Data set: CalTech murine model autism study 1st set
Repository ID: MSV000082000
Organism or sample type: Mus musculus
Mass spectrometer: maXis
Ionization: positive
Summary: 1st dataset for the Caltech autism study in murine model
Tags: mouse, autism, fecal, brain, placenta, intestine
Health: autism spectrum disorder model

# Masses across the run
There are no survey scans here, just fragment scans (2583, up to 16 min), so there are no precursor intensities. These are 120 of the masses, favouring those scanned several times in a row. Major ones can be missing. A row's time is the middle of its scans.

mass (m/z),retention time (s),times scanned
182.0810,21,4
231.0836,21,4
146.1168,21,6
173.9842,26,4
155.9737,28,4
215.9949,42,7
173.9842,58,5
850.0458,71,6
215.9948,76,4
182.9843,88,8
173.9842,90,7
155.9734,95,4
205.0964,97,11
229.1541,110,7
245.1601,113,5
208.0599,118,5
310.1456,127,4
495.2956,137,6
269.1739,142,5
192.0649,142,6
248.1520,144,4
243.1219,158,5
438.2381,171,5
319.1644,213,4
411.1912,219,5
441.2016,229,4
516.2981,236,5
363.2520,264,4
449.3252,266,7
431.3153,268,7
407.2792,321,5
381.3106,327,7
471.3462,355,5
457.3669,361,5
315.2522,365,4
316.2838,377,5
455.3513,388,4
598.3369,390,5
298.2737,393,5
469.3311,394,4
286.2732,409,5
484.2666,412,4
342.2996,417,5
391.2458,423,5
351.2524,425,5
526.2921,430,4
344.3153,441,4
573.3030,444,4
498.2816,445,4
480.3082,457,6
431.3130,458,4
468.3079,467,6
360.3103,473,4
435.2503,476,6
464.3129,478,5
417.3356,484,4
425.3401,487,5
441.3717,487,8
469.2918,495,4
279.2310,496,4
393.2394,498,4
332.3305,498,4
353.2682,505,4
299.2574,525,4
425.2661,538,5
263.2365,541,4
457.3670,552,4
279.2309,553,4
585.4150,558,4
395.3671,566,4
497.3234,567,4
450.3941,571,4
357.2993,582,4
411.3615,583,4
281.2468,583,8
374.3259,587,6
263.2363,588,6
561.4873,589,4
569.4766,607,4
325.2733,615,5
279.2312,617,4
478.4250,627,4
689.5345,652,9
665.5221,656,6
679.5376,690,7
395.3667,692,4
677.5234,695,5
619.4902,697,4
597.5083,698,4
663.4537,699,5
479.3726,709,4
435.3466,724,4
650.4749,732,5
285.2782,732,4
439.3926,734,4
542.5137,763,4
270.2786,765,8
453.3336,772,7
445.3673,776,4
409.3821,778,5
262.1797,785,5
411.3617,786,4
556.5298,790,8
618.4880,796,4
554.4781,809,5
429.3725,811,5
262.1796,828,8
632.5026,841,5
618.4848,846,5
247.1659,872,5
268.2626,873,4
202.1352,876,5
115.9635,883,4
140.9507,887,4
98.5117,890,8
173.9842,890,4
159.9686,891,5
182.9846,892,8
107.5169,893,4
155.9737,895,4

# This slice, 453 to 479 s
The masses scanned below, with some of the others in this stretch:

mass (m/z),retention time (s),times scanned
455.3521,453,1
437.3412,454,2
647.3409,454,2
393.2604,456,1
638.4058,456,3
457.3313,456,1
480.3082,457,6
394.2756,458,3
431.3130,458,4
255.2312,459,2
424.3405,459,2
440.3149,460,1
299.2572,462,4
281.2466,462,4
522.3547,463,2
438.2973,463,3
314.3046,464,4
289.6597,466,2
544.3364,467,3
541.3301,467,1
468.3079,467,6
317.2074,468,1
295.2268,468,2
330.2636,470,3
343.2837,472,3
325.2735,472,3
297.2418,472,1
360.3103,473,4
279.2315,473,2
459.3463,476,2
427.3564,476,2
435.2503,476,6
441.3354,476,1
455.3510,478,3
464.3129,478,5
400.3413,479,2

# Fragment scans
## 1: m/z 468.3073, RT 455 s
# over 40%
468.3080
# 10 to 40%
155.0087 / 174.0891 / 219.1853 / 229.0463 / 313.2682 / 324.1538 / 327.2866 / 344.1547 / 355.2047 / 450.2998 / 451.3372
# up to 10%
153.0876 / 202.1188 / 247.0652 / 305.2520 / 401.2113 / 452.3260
Fragments are those of a lysophosphatidylethanolamine. Mass fits LPE 17:0, C22H46NO7P, as [M+H]+. The spectrum gives chain length, not branching or attachment site.
Fragment ions: 468.3080 C22H47NO7P+ precursor | 229.0463 C6H14O7P+ | 155.0087 C3H8O5P+

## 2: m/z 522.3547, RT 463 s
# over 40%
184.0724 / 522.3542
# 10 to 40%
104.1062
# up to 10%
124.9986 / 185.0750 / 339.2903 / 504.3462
lysophosphatidylcholine; LPC 18:1; C26H52NO7P; [M+H]+.
Fragment ions: 522.3542 C26H53NO7P+ precursor | 184.0724 C5H15NO4P+ | 124.9986 C2H6O4P+ | 104.1062 C5H14NO+

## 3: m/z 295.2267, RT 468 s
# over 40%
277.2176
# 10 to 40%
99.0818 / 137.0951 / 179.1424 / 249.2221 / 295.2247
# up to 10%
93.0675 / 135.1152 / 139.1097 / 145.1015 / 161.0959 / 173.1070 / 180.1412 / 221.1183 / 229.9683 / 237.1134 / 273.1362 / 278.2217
Ion C18H31O3+, likely [M+H]+ of C18H30O3; structure open.

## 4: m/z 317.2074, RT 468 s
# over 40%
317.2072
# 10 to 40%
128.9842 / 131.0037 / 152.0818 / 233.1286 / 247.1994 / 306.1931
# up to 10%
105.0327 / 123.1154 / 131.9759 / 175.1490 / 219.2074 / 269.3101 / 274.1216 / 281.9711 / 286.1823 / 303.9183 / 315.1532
Ion formula probably C18H30NaO3+. Another ion of the same compound would help confirm this.

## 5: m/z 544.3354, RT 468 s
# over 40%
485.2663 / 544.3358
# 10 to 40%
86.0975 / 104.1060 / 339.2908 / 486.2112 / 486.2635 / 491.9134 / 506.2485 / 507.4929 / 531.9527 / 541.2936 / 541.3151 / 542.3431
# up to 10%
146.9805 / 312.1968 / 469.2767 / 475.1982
Appears at about the same time as scan 2, and the two masses fit one molecule, C26H52NO7P, as [M+H]+ there and [M+Na]+ here. That would make the ion C26H52NNaO7P+.

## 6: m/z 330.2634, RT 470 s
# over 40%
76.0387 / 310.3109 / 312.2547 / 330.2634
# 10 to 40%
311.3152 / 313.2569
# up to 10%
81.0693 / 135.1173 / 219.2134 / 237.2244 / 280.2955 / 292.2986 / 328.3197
Low-mass fragments fit 81.0693 C6H9+, 76.0387 C2H6NO2+. No formula scored well. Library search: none.

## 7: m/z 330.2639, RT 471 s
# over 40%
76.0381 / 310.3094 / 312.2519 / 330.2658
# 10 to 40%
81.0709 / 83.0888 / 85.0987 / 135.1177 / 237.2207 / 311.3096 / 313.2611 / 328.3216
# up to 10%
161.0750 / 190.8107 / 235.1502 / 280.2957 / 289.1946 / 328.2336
Precursor loses H2O to 312.2519. No formula scored well. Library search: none.

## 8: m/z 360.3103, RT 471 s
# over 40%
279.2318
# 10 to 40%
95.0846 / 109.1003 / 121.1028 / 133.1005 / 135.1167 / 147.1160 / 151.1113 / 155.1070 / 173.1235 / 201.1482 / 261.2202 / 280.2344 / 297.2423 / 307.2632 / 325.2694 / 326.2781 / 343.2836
Ion C20H42NO4+, likely [M+NH4]+ of C20H38O4; structure open.

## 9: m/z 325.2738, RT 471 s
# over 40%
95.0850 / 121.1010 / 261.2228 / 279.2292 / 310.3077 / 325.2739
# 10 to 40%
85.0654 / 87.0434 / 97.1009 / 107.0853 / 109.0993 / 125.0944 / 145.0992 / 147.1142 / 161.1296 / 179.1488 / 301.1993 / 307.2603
Comes out with scan 8, and together they fit one molecule, C20H38O4, as [M+NH4]+ there and [M+H-H2O]+ here. The ion is then C20H37O3+.

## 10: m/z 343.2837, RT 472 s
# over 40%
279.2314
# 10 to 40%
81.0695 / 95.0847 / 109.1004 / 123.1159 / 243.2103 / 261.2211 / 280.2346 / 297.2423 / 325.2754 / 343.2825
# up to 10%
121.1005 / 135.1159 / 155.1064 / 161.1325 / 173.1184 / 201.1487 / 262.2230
Comes out with scan 8, and together they fit one molecule, C20H38O4, as [M+NH4]+ there and [M+H]+ here. So this ion is probably C20H39O4+.
Fragment ions: 343.2825 C20H39O4+ precursor | 279.2314 C18H31O2+ | 261.2211 C18H29O+ | 243.2103 C18H27+ | 161.1325 C12H17+ | 155.1064 C9H15O2+ | 135.1159 C10H15+ | 123.1159 C9H15+ | 121.1005 C9H13+ | 109.1004 C8H13+ | 95.0847 C7H11+ | 81.0695 C6H9+

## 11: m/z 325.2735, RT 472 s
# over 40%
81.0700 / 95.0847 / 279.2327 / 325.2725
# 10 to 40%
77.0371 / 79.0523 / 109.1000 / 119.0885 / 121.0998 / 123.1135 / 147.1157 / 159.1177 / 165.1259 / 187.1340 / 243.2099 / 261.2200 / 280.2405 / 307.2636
Elutes with scan 8, and the two masses fit one molecule, C20H38O4, as [M+NH4]+ there and [M+H-H2O]+ here. So this ion is probably C20H37O3+.

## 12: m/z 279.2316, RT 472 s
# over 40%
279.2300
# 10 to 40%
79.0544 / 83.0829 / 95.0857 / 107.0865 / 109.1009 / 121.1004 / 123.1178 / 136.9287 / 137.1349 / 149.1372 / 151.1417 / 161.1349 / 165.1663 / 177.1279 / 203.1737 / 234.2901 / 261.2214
Ion formula C18H31O2+; adduct and structure open.

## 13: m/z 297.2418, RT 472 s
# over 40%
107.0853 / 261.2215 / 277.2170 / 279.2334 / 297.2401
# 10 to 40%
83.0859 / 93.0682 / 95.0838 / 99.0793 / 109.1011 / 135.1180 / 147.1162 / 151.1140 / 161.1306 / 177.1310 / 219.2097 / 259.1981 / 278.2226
Ion formula C18H33O3+; adduct and structure open.

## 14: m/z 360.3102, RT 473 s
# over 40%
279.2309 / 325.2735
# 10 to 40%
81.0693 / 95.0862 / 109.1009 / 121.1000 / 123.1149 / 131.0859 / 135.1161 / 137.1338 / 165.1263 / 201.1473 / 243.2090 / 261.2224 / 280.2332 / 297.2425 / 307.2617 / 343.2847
Ion C20H42NO4+, likely [M+NH4]+ of C20H38O4; structure open. Estimated probability 0.92.
Fragment ions: 325.2735 C20H37O3+ (loss of H2O + NH3) | 307.2617 C20H35O2+ (loss of 2 H2O + NH3) | 279.2309 C18H31O2+ | 243.2090 C18H27+ | 201.1473 C11H21O3+ | 165.1263 C11H17O+ | 135.1161 C10H15+ | 131.0859 C10H11+ | 121.1000 C9H13+ | 109.1009 C8H13+ | 81.0693 C6H9+

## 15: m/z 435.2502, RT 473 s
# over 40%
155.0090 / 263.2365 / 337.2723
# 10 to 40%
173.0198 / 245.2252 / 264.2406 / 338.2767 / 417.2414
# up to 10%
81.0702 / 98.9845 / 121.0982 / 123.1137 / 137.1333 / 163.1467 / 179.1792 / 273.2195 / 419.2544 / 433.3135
Tentatively the lipid LPA 18:2 (C21H39O7P, [M+H]+). Estimated probability 0.53.
Fragment ions: 337.2723 C21H37O3+ (loss of H3PO4) | 273.2195 C19H29O+ | 263.2365 C18H31O+ | 245.2252 C18H29+ | 179.1792 C13H23+ | 173.0198 C3H10O6P+ | 163.1467 C12H19+ | 155.0090 C3H8O5P+ | 98.9845 H4O4P+ | 81.0702 C6H9+

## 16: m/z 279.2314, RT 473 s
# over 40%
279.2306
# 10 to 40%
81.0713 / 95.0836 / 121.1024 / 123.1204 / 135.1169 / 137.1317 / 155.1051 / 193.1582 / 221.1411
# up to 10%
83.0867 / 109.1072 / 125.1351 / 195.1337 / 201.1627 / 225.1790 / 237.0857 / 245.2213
Ion formula C18H31O2+; adduct and structure open.

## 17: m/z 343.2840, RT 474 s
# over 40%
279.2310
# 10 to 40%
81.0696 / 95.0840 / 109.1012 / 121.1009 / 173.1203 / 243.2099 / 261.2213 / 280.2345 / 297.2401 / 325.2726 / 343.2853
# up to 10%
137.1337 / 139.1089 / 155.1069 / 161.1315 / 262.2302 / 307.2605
Elutes with scan 8, and the two masses fit one molecule, C20H38O4, as [M+NH4]+ there and [M+H]+ here. So this ion is probably C20H39O4+.
Fragment ions: 343.2853 C20H39O4+ precursor | 325.2726 C20H37O3+ (loss of H2O) | 297.2401 C18H33O3+ (loss of C2H6O) | 279.2310 C18H31O2+ | 243.2099 C18H27+ | 161.1315 C12H17+ | 155.1069 C9H15O2+ | 121.1009 C9H13+ | 109.1012 C8H13+ | 81.0696 C6H9+

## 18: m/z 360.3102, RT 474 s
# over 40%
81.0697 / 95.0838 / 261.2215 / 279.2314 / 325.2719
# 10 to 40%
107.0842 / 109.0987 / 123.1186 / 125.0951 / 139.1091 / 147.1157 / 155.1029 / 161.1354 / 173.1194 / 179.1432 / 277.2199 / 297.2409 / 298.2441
Ion formula C20H42NO4+; adduct and structure open. Another ion of the same compound would help confirm this.

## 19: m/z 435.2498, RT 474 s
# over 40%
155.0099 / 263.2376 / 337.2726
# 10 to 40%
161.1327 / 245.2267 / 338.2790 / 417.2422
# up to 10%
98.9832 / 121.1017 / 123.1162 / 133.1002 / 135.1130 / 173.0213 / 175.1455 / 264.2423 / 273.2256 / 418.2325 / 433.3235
Tentatively the lipid LPA 18:2 (C21H39O7P, [M+H]+). A better scan would help confirm this. Estimated probability 0.69.
Fragment ions: 337.2726 C21H37O3+ (loss of H3PO4) | 161.1327 C12H17+ | 155.0099 C3H8O5P+ | 133.1002 C10H13+ | 123.1162 C9H15+ | 98.9832 H4O4P+

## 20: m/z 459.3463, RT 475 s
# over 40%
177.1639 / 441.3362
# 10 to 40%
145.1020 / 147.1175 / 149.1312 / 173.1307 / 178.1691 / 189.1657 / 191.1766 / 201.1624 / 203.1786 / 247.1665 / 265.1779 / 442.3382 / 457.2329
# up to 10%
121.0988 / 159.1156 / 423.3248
Ion C29H47O4+, likely [M+H]+ of C29H46O4; structure open.

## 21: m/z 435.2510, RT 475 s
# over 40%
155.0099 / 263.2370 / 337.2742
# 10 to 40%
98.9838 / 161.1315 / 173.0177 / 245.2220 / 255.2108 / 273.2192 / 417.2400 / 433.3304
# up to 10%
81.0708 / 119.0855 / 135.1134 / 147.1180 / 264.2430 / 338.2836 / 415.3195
Ion formula probably C21H40O7P+. A better scan would help confirm this.

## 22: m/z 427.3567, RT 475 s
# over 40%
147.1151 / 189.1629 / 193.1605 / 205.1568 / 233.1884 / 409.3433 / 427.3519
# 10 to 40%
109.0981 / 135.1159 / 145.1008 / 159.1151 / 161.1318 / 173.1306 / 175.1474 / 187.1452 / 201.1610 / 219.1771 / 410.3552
Low-mass fragments fit 161.1318 C12H17+, 145.1008 C11H13+, 135.1159 C10H15+. No formula scored well. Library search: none.

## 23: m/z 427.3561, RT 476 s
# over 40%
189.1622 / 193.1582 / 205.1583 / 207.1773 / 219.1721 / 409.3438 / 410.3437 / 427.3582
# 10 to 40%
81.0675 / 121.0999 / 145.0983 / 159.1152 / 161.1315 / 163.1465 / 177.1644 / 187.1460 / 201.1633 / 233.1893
Precursor loses H2O to 409.3438. Low-mass fragments fit 161.1315 C12H17+. No formula scored well. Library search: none.

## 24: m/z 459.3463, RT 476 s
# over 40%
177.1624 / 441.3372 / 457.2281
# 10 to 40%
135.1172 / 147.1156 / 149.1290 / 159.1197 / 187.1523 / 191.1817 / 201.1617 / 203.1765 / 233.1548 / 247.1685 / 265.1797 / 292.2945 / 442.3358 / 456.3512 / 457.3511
Ion formula C29H47O4+; adduct and structure open. Another ion of the same compound would help confirm this.

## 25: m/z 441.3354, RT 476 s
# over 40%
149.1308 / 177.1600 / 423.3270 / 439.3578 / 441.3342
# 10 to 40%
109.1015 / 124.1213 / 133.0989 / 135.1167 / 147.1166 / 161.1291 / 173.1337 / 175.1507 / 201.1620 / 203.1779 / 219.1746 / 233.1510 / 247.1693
Comes out with scan 20, and the two masses fit one molecule, C29H46O4, as [M+H]+ there and [M+H-H2O]+ here. That would make the ion C29H45O3+.

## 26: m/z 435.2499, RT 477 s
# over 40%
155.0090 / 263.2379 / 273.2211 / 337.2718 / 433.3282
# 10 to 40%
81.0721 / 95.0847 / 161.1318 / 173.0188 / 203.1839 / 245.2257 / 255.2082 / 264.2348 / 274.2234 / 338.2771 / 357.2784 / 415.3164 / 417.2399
Ion formula probably C21H40O7P+. A better scan would help confirm this.

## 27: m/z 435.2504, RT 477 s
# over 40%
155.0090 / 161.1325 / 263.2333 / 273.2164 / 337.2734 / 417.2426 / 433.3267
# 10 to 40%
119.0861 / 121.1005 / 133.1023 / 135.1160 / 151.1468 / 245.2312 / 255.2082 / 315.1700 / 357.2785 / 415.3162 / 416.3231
Likely the lipid LPA 18:2 (C21H39O7P, [M+H]+).

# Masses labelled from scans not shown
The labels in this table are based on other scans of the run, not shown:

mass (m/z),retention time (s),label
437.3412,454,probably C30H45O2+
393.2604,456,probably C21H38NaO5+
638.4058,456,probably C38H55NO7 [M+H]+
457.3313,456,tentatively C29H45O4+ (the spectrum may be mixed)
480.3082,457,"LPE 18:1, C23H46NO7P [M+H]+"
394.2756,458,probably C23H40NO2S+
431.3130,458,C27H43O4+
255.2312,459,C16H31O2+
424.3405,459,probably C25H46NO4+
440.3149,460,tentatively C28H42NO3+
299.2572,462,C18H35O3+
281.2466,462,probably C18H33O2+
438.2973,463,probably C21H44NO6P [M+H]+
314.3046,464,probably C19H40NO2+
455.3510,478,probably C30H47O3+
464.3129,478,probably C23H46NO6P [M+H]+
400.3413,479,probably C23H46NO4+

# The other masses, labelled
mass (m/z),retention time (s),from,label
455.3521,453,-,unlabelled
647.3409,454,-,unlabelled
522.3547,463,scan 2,"LPC 18:1, C26H52NO7P [M+H]+"
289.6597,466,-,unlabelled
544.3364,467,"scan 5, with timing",probably [M+Na]+ of the molecule that gives 522.3547 (LPC 18:1)
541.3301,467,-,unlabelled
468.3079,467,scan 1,"LPE 17:0, C22H46NO7P [M+H]+"
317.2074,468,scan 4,tentatively C18H30NaO3+
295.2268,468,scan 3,probably C18H30O3 [M+H]+
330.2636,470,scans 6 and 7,unlabelled
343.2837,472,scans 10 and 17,probably C20H38O4 [M+H]+
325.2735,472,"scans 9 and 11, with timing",probably [M+H-H2O]+ of the molecule that gives 343.2837 (C20H38O4)
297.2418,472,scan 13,probably C18H33O3+
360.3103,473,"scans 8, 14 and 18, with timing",probably [M+NH4]+ of the molecule that gives 343.2837 (C20H38O4)
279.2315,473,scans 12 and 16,probably C18H31O2+
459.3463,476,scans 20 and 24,probably C29H46O4 [M+H]+
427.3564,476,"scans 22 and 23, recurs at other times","unlabelled (perhaps background, or a peak's tail)"
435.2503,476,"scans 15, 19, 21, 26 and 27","likely LPA 18:2, C21H39O7P [M+H]+"
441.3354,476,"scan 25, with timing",probably [M+H-H2O]+ of the molecule that gives 459.3463 (C29H46O4)

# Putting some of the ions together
- At 463 s, 2 masses probably come from one molecule, LPC 18:1 (C26H52NO7P): 522.3547 [M+H]+ and 544.3364 [M+Na]+.
- At 472 s, 3 masses probably come from one molecule, C20H38O4: 343.2837 [M+H]+, 360.3103 [M+NH4]+ and 325.2735 [M+H-H2O]+.
- At 476 s, 2 masses probably come from one molecule, C29H46O4: 459.3463 [M+H]+ and 441.3354 [M+H-H2O]+.